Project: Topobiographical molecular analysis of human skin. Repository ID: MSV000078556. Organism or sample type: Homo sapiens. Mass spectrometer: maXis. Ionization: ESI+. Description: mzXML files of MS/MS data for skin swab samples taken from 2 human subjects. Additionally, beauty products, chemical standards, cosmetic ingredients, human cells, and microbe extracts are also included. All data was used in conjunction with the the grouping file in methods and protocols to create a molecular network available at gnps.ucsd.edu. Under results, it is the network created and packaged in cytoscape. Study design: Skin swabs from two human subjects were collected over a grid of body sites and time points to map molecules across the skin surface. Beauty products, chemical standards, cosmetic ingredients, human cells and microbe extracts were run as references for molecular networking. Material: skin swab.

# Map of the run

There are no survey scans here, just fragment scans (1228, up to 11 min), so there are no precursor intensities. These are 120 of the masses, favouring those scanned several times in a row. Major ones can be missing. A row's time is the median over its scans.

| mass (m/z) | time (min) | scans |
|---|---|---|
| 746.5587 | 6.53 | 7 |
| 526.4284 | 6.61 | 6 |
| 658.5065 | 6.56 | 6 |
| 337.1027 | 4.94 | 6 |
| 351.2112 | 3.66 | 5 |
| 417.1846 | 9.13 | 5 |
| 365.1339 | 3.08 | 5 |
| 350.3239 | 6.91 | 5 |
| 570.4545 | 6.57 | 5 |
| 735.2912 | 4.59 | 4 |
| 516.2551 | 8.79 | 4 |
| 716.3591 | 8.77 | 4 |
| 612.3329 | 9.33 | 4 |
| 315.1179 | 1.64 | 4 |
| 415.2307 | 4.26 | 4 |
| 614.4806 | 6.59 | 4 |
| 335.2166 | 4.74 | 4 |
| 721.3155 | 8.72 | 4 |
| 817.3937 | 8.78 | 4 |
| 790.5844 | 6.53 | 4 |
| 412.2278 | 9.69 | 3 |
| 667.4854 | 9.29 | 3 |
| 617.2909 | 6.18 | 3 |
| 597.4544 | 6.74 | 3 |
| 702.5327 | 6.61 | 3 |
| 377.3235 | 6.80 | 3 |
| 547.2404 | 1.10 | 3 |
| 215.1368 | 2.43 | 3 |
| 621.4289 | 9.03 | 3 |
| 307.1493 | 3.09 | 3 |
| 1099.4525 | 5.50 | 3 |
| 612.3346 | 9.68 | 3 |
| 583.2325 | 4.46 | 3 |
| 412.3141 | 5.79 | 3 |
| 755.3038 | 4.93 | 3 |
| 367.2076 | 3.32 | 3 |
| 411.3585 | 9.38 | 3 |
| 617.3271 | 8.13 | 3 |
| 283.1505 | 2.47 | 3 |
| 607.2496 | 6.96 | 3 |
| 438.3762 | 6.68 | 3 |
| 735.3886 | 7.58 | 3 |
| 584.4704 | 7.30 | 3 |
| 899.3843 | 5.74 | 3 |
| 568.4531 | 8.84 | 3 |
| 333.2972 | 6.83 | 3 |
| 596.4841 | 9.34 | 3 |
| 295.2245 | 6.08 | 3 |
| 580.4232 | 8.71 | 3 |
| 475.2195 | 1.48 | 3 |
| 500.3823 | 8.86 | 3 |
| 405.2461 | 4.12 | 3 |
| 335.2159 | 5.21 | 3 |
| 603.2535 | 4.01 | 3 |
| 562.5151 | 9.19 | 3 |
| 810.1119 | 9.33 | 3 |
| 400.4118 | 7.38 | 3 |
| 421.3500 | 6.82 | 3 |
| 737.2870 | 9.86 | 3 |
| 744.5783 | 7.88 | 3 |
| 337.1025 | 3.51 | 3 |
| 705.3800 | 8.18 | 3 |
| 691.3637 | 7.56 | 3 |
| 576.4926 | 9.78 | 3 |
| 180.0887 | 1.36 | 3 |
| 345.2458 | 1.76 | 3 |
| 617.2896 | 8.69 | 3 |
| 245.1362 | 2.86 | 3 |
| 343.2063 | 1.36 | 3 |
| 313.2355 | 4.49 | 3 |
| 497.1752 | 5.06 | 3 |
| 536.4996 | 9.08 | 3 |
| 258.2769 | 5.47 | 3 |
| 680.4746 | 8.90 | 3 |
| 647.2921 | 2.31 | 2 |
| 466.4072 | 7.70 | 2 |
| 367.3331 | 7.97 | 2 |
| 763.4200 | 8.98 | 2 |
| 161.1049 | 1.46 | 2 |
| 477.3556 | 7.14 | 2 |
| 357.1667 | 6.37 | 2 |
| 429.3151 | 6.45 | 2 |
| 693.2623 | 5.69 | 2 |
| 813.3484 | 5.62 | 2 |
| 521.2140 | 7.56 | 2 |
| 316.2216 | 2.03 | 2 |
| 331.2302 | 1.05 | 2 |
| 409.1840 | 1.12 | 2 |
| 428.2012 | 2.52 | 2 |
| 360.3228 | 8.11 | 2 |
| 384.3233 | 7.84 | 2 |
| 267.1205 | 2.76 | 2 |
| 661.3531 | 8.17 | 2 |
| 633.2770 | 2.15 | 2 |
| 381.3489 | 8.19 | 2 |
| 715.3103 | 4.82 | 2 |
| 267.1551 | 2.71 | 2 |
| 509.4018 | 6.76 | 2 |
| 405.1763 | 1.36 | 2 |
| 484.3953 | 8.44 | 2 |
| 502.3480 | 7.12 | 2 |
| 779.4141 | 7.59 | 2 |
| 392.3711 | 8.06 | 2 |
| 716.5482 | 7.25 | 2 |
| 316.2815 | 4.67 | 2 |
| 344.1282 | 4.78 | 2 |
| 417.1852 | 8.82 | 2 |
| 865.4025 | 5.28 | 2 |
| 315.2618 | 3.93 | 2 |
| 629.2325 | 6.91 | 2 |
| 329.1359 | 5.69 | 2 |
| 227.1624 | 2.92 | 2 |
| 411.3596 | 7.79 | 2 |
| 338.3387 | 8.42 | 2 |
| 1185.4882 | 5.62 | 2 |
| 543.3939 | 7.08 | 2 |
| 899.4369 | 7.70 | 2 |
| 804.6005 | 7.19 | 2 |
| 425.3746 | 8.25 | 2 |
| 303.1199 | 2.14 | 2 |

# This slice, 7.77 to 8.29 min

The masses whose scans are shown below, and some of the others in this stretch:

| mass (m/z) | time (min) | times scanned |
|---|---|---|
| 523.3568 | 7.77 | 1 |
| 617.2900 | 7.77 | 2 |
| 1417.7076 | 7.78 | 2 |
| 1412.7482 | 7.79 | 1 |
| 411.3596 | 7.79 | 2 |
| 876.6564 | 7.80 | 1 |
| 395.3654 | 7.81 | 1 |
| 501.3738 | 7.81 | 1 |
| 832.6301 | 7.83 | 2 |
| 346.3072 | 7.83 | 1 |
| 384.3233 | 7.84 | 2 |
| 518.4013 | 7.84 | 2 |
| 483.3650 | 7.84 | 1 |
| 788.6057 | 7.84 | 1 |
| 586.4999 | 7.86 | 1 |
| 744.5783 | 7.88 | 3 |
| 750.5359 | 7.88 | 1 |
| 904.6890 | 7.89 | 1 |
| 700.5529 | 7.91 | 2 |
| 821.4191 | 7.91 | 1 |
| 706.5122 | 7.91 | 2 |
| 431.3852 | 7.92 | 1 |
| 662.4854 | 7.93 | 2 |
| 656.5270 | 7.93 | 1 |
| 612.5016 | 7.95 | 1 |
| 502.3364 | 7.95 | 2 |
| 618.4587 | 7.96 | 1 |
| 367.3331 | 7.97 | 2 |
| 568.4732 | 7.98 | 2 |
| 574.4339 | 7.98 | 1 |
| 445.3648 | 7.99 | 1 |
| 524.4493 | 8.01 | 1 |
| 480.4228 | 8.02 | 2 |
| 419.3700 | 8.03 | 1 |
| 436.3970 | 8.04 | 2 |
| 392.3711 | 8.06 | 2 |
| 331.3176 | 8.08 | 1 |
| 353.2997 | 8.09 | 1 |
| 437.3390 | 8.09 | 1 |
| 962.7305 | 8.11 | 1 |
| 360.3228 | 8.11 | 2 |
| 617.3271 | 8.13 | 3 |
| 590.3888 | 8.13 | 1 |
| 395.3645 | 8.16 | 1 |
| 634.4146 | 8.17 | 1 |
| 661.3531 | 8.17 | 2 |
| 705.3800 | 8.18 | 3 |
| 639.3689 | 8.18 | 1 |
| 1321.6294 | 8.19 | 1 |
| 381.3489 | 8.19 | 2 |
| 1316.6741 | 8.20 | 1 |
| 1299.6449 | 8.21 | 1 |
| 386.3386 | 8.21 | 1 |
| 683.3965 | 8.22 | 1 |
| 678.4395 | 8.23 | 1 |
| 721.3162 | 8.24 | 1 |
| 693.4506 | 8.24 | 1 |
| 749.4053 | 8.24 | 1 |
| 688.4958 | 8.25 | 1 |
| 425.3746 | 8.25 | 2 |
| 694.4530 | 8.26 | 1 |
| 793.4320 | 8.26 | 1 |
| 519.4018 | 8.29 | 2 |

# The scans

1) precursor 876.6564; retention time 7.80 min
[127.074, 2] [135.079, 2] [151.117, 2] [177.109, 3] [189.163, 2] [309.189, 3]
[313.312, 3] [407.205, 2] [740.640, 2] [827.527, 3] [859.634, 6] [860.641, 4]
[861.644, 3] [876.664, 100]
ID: Ion formula C44H94NO15+; adduct and structure open. A better scan would help confirm this.

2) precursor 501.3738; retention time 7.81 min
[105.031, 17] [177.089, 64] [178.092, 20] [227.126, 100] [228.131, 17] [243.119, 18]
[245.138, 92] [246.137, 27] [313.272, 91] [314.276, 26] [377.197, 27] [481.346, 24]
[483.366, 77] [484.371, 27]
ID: Best ion formula, uncertain: C28H53O7+.
Assigned peaks:
  105.031 C7H5O+
  177.089 C11H13O2+
  227.126 C12H19O4+
  243.119 C12H19O5+
  245.138 C12H21O5+
  313.272 C19H37O3+ (loss of C9H16O4)
  483.366 C28H51O6+ (loss of H2O)

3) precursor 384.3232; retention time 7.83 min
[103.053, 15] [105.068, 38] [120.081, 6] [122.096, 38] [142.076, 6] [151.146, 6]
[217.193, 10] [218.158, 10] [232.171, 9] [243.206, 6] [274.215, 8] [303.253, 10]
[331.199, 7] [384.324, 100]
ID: A weak lead: FA 18:2 amide of phenethylamine, C26H41NO, [M+H]+.
Assigned peaks:
  103.053 C8H7+
  105.068 C8H9+
  120.081 C8H10N+
  122.096 C8H12N+
  151.146 C11H19+
  217.193 C16H25+ (loss of C10H17NO)
  243.206 C18H27+ (loss of C8H15NO)
  274.215 C18H28NO+ (loss of C8H14)
  384.324 C26H42NO+ (precursor)

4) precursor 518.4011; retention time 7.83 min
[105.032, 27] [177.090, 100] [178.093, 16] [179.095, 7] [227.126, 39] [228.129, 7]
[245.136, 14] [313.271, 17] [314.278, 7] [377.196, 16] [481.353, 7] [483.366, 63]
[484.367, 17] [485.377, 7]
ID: Best ion formula, uncertain: C28H56NO7+.
Assigned peaks:
  105.032 C7H5O+
  177.090 C11H13O2+
  227.126 C12H19O4+
  245.136 C12H21O5+
  313.271 C19H37O3+
  483.366 C28H51O6+ (loss of H2O + NH3)

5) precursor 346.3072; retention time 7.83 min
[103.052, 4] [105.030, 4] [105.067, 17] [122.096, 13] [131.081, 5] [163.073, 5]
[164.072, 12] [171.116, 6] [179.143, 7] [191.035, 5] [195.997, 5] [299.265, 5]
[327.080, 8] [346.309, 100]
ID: Best ion formula, uncertain: C23H40NO+. A better scan would help confirm this.

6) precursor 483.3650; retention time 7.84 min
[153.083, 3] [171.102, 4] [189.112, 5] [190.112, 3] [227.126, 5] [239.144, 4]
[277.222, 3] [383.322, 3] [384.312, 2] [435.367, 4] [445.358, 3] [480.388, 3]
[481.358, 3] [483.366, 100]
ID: Best ion formula, uncertain: C28H51O6+. Possibly formed in the source.

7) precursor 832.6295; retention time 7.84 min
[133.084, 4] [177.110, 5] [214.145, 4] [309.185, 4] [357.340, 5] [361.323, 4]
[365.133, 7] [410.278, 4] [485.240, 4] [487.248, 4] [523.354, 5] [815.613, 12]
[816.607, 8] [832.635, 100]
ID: Ion formula C42H90NO14+; adduct and structure open. A better scan would help confirm this.
Assigned peaks:
  133.084 C6H13O3+
  177.110 C8H17O4+
  815.613 C42H87O14+ (loss of NH3)
  816.607 C41H86NO14+ (loss of CH4)
  832.635 C42H90NO14+ (precursor)

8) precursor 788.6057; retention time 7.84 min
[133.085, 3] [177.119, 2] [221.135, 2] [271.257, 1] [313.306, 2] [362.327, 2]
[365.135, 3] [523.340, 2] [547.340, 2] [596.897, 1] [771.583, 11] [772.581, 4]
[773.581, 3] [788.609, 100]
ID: Ion formula C40H86NO13+; adduct and structure open. A better scan would help confirm this.
Assigned peaks:
  133.085 C6H13O3+
  221.135 C10H21O5+
  313.306 C20H41O2+
  362.327 C20H44NO4+
  771.583 C40H83O13+ (loss of NH3)
  772.581 C39H82NO13+ (loss of CH4)
  788.609 C40H86NO13+ (precursor)

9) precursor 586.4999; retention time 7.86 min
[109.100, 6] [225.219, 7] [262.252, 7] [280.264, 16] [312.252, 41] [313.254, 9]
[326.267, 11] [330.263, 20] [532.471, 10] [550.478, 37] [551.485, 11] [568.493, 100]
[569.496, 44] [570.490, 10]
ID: A weak lead: Cer 34:1;O5, C34H67NO6, [M+H]+.
Assigned peaks:
  109.100 C8H13+
  225.219 C15H29O+
  262.252 C18H32N+
  280.264 C18H34NO+
  312.252 C18H34NO3+
  326.267 C19H36NO3+
  330.263 C18H36NO4+
  532.471 C34H62NO3+ (loss of 3 H2O)
  550.478 C34H64NO4+ (loss of 2 H2O)
  568.493 C34H66NO5+ (loss of H2O)

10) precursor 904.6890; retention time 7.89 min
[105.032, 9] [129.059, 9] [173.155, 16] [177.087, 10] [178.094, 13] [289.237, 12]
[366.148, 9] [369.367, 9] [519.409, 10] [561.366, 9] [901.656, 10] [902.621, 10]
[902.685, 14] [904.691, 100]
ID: Best ion formula, uncertain: C46H98NO15+. This ion alone may not settle the call.

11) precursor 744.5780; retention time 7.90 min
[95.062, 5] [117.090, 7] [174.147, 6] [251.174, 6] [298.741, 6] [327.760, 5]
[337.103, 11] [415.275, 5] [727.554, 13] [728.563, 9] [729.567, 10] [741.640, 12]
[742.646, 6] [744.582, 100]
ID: Ion formula C38H82NO12+; adduct and structure open. A better scan would help confirm this.

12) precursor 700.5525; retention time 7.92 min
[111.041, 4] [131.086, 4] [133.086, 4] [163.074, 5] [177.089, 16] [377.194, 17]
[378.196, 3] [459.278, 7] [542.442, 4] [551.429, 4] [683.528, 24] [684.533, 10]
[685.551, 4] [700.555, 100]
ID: Best ion formula, uncertain: C36H78NO11+. A better scan would help confirm this.

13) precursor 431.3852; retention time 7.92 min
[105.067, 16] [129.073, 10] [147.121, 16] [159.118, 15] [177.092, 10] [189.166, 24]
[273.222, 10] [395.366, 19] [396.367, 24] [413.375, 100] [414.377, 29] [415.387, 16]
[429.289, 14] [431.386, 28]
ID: Best ion formula, uncertain: C29H51O2+. A better scan would help confirm this.

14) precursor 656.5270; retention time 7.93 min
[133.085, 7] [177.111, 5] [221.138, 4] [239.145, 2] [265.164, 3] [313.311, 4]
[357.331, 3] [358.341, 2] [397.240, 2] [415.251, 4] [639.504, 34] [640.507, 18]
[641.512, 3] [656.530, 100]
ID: C34H74NO10+; most likely C34H70O10 as [M+NH4]+. No structure assigned. Likely class: Organooxygen compounds.
Assigned peaks:
  239.145 C10H23O6+
  265.164 C12H25O6+
  313.311 C20H41O2+
  357.331 C22H45O3+
  415.251 C18H39O10+
  639.504 C34H71O10+ (loss of NH3)
  656.530 C34H74NO10+ (precursor)
Possible structures for C34H70O10 [M+NH4]+ (probability):
  CCCCCCCCCCCCCCCCOCCOCCOCCOCCOCCOCCOCCOCCOCCO, p=0.51
  none of these, p=0.49

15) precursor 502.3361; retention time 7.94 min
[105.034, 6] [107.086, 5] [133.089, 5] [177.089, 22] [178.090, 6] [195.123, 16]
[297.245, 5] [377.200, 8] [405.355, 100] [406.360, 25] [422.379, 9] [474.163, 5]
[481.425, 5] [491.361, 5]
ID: Tentatively CCCCCCCCCCCCCCCOCCOCCOCCOCCOS(=O)(=O)O or a related isomer (C23H48O8S, [M+NH4]+). A better scan would help confirm this.
Assigned peaks:
  105.034 C7H5O+
  107.086 C8H11+
  177.089 C11H13O2+
  195.123 C8H19O5+
  405.355 C23H49O5+ (loss of H3NO3S)

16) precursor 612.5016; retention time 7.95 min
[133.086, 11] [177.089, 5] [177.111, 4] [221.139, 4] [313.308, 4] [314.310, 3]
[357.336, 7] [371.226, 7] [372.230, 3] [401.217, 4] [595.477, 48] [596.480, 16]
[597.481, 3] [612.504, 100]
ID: Tentatively CCCCCCCCCCCCCCCCOCCOCCOCCOCCOCCOCCOCCOCCO or a related isomer (C32H66O9, [M+NH4]+).
Assigned peaks:
  177.089 C11H13O2+
  313.308 C20H41O2+
  371.226 C16H35O9+
  595.477 C32H67O9+ (loss of NH3)
  612.504 C32H70NO9+ (precursor)

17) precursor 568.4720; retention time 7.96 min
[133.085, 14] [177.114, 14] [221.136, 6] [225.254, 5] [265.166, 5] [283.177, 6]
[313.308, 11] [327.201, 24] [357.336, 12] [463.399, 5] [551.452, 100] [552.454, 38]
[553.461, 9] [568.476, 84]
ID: Tentatively CCCCCCCCCCCCCCCCOCCOCCOCCOCCOCCOCCOCCO or a related isomer (C30H62O8, [M+NH4]+).
Assigned peaks:
  225.254 C16H33+
  327.201 C14H31O8+
  463.399 C26H55O6+ (loss of C4H11NO2)
  551.452 C30H63O8+ (loss of NH3)
  568.476 C30H66NO8+ (precursor)

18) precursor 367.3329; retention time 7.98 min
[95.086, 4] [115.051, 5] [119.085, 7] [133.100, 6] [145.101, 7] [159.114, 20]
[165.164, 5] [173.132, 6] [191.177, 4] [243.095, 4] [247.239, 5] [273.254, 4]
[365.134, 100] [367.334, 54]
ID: Best ion formula, uncertain: C27H43+. A better scan would help confirm this.

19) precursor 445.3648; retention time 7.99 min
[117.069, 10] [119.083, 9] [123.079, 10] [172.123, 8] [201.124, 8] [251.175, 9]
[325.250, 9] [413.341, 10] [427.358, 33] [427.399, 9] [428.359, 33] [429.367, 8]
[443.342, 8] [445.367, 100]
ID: Best ion formula, uncertain: C29H49O3+. A better scan would help confirm this.

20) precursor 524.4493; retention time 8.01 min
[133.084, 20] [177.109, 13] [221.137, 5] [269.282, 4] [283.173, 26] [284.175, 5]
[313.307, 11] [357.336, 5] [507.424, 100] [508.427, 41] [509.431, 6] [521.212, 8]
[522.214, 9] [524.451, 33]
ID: Tentatively CCCCCCCCCCCCCCCCOCCOCCOCCOCCOCCOCCO or a related isomer (C28H58O7, [M+NH4]+).
Assigned peaks:
  283.173 C12H27O7+
  507.424 C28H59O7+ (loss of NH3)
  524.451 C28H62NO7+ (precursor)

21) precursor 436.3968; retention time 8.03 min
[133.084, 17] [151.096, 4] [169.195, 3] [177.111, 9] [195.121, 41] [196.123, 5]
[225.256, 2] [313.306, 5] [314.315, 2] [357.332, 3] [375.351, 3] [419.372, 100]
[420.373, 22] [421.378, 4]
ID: Tentatively 2-[2-[2-(2-hexadecoxyethoxy)ethoxy]ethoxy]ethanol, CCCCCCCCCCCCCCCCOCCOCCOCCOCCO or a related isomer (C24H50O5, [M+NH4]+).
Assigned peaks:
  195.121 C8H19O5+
  419.372 C24H51O5+ (loss of NH3)

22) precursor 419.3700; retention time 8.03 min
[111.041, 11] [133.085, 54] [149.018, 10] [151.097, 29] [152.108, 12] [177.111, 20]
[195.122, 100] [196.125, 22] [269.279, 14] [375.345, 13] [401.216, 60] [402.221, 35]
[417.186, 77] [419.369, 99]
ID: Comes out with scan 21, and together they fit one molecule, C24H50O5, as [M+NH4]+ there and [M+H]+ here. The ion is then C24H51O5+.

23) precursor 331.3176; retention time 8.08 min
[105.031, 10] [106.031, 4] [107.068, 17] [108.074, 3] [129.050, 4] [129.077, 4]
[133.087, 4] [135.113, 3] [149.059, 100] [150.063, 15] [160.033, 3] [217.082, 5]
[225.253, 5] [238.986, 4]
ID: Best ion formula, uncertain: C20H43O3+. A better scan would help confirm this.

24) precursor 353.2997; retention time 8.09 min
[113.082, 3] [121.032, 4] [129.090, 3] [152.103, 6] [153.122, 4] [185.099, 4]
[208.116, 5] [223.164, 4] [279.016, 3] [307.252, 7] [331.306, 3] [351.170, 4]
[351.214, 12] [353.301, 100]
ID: Best ion formula, uncertain: C20H42NaO3+. This ion alone may not settle the call.

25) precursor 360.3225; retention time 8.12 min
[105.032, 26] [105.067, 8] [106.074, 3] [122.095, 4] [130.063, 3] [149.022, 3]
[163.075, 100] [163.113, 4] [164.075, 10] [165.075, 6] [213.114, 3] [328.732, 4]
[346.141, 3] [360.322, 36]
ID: Ion formula C24H42NO+; adduct and structure open. A better scan would help confirm this. Much of the strong signal is not assigned to this ion.

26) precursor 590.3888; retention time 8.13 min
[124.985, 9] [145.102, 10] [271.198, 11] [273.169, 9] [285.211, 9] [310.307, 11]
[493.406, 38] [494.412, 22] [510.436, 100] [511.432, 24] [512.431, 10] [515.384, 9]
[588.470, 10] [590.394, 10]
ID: Best ion formula, uncertain: C27H60NO10S+. A better scan would help confirm this.

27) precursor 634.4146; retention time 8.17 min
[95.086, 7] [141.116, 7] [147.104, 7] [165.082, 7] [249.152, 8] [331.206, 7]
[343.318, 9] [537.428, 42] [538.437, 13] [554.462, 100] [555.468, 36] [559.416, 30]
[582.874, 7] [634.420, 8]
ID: Best ion formula, uncertain: C29H64NO11S+. A better scan would help confirm this.

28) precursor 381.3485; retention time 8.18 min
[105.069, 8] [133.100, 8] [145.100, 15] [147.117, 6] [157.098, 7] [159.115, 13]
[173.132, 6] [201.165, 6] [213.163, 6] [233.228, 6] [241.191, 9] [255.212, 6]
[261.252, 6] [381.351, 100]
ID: Best ion formula, uncertain: C28H45+. A better scan would help confirm this.
Assigned peaks:
  105.069 C8H9+
  133.100 C10H13+
  145.100 C11H13+
  147.117 C11H15+
  159.115 C12H15+
  173.132 C13H17+
  213.163 C16H21+ (loss of C12H24)
  241.191 C18H25+ (loss of C10H20)
  255.212 C19H27+ (loss of C9H18)
  381.351 C28H45+ (precursor)

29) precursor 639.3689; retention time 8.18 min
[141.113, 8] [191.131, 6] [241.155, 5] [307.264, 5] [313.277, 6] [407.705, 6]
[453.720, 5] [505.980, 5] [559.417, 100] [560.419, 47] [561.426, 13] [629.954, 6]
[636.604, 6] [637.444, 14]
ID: C29H60NaO11S+; most likely C29H60O11S as [M+Na]+. No structure assigned. A better scan would help confirm this.
Assigned peaks:
  307.264 C20H35O2+
  559.417 C29H60NaO8+ (loss of SO3)
Possible structures for C29H60O11S [M+Na]+ (probability):
  CCCCCCCCCCCCCCCOCCOCCOCCOCCOCCOCCOCCOS(=O)(=O)O (in silico), p=0.14
  none of these, p=0.86

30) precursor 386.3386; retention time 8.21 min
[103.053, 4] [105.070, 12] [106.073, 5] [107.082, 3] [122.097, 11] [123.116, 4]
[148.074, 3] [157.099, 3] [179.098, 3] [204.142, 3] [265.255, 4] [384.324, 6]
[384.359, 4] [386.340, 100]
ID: A weak lead: FA 18:1 amide of phenethylamine, C26H43NO, [M+H]+.

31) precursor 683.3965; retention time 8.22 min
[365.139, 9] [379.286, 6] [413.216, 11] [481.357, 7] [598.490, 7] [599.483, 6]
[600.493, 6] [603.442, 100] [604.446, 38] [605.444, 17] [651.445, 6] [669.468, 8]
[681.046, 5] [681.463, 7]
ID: C31H64NaO12S+; most likely C31H64O12S as [M+Na]+. No structure assigned.
Assigned peaks:
  379.286 C20H43O4S+
  413.216 C18H37O8S+
  481.357 C25H53O6S+
  603.442 C31H64NaO9+ (loss of SO3)
Possible structures for C31H64O12S [M+Na]+ (probability):
  CCCCCCCCCCCCCCCOCCOCCOCCOCCOCCOCCOCCOCCOS(=O)(=O)O (in silico), p=0.19
  none of these, p=0.81

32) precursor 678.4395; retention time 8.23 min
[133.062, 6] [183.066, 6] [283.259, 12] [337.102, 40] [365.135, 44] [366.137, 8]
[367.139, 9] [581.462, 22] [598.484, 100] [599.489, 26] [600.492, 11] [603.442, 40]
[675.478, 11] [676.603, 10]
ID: Elutes with scan 31, and the two masses fit one molecule, C31H64O12S, as [M+Na]+ there and [M+NH4]+ here. That would make the ion C31H68NO12S+.

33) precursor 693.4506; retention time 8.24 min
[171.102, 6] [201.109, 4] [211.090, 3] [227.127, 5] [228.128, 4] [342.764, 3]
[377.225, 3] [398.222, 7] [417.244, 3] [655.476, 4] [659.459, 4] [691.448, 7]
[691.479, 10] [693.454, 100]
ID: Ion formula C37H66NaO10+; adduct and structure open. This ion alone may not settle the call.
Assigned peaks:
  171.102 C9H15O3+
  227.127 C12H19O4+
  693.454 C37H66NaO10+ (precursor)

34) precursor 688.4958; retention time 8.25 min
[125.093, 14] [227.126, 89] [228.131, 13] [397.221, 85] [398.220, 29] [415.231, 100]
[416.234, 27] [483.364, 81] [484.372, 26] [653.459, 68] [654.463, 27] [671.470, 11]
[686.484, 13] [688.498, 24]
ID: Best ion formula, uncertain: C37H70NO10+.
Assigned peaks:
  227.126 C12H19O4+
  415.231 C21H35O8+
  483.364 C28H51O6+
  653.459 C37H65O9+ (loss of H2O + NH3)
  671.470 C37H67O10+ (loss of NH3)
  688.498 C37H70NO10+ (precursor)

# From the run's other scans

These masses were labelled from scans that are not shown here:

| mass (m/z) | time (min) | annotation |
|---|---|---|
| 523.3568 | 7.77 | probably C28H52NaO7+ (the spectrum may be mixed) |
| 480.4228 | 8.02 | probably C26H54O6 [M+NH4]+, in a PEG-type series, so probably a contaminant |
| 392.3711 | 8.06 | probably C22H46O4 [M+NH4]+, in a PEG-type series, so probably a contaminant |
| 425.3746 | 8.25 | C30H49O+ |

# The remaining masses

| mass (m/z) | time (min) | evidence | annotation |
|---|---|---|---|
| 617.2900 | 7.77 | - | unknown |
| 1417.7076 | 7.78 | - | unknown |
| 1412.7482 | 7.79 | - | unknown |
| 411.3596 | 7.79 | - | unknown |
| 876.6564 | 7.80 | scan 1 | probably C44H94NO15+, in a PEG-type series, so probably a contaminant |
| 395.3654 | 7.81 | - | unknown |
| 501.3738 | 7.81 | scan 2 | tentatively C28H53O7+ |
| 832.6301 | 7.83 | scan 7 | probably C42H90NO14+, in a PEG-type series, so probably a contaminant |
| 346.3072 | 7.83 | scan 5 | tentatively C23H40NO+ |
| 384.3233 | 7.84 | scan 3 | tentatively FA 18:2 amide of phenethylamine, C26H41NO [M+H]+ |
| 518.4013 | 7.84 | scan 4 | tentatively C28H56NO7+ |
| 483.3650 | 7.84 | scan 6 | tentatively C28H51O6+ |
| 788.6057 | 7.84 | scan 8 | probably C40H86NO13+, in a PEG-type series, so probably a contaminant |
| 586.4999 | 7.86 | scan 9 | tentatively Cer 34:1;O5, C34H67NO6 [M+H]+ |
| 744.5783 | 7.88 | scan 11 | probably C38H82NO12+, in a PEG-type series, so probably a contaminant |
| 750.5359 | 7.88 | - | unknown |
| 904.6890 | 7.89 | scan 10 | tentatively C46H98NO15+ |
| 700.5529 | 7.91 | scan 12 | tentatively C36H78NO11+, in a PEG-type series, so probably a contaminant |
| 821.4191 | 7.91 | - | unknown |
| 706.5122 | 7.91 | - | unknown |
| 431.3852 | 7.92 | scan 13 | tentatively C29H51O2+ |
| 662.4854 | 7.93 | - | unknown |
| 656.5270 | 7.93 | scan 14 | probably C34H70O10 [M+NH4]+, in a PEG-type series, so probably a contaminant |
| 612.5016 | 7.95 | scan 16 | tentatively CCCCCCCCCCCCCCCCOCCOCCOCCOCCOCCOCCOCCOCCO or an isomer, C32H66O9 [M+NH4]+, usually a lab contaminant |
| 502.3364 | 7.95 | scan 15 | tentatively CCCCCCCCCCCCCCCOCCOCCOCCOCCOS(=O)(=O)O or an isomer, C23H48O8S [M+NH4]+, usually a lab contaminant |
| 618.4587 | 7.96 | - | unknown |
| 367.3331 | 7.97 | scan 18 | tentatively C27H43+ |
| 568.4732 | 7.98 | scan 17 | tentatively CCCCCCCCCCCCCCCCOCCOCCOCCOCCOCCOCCOCCO or an isomer, C30H62O8 [M+NH4]+, usually a lab contaminant |
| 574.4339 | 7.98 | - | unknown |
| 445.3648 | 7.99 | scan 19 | tentatively C29H49O3+ |
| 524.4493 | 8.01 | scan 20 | tentatively CCCCCCCCCCCCCCCCOCCOCCOCCOCCOCCOCCO or an isomer, C28H58O7 [M+NH4]+, usually a lab contaminant |
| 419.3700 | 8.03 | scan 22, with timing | probably [M+H]+ of the molecule that gives 436.3970 (C24H50O5), usually a lab contaminant |
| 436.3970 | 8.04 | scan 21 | tentatively 2-[2-[2-(2-hexadecoxyethoxy)ethoxy]ethoxy]ethanol or an isomer, C24H50O5 [M+NH4]+, usually a lab contaminant |
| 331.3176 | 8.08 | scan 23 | tentatively C20H43O3+ |
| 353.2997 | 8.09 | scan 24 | tentatively C20H42NaO3+ |
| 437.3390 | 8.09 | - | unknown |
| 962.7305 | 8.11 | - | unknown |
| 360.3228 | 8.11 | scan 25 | probably C24H42NO+ (the spectrum may be mixed) |
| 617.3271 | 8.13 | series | likely a PEG-type polymer or detergent, in a series with steps of C2H4O |
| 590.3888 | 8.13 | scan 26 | tentatively C27H60NO10S+ |
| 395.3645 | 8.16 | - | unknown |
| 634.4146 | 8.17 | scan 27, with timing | probably [M+NH4]+ of the molecule that gives 639.3689 (C29H60O11S) |
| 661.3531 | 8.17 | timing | probably [M+2Na-H]+ of the molecule that gives 639.3689 (C29H60O11S) |
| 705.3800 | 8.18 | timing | probably [M+2Na-H]+ of the molecule that gives 683.3965 (C31H64O12S) |
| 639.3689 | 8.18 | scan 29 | probably C29H60O11S [M+Na]+ |
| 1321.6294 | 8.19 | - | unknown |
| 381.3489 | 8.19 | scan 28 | tentatively C28H45+ |
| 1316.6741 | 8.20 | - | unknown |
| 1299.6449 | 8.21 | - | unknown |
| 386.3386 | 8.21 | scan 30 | tentatively FA 18:1 amide of phenethylamine, C26H43NO [M+H]+ |
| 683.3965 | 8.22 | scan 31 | probably C31H64O12S [M+Na]+ |
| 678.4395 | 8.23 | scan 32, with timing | probably [M+NH4]+ of the molecule that gives 683.3965 (C31H64O12S) |
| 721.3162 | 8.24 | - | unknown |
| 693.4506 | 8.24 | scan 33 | probably C37H66NaO10+ |
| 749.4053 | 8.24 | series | likely a PEG-type polymer or detergent, in a series with steps of C2H4O |
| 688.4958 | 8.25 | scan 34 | tentatively C37H70NO10+ |
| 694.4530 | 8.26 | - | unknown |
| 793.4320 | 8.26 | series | likely a PEG-type polymer or detergent, in a series with steps of C2H4O |
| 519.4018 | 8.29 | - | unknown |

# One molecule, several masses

- At 8.04 min, 2 masses probably come from one molecule, tentatively 2-[2-[2-(2-hexadecoxyethoxy)ethoxy]ethoxy]ethanol or an isomer (C24H50O5), usually a lab contaminant: 436.3970 [M+NH4]+ and 419.3700 [M+H]+.
- At 8.18 min, 3 masses probably come from one molecule, C29H60O11S: 639.3689 [M+Na]+, 634.4146 [M+NH4]+ and 661.3531 [M+2Na-H]+.
- At 8.22 min, 3 masses probably come from one molecule, C31H64O12S: 683.3965 [M+Na]+, 678.4395 [M+NH4]+ and 705.3800 [M+2Na-H]+.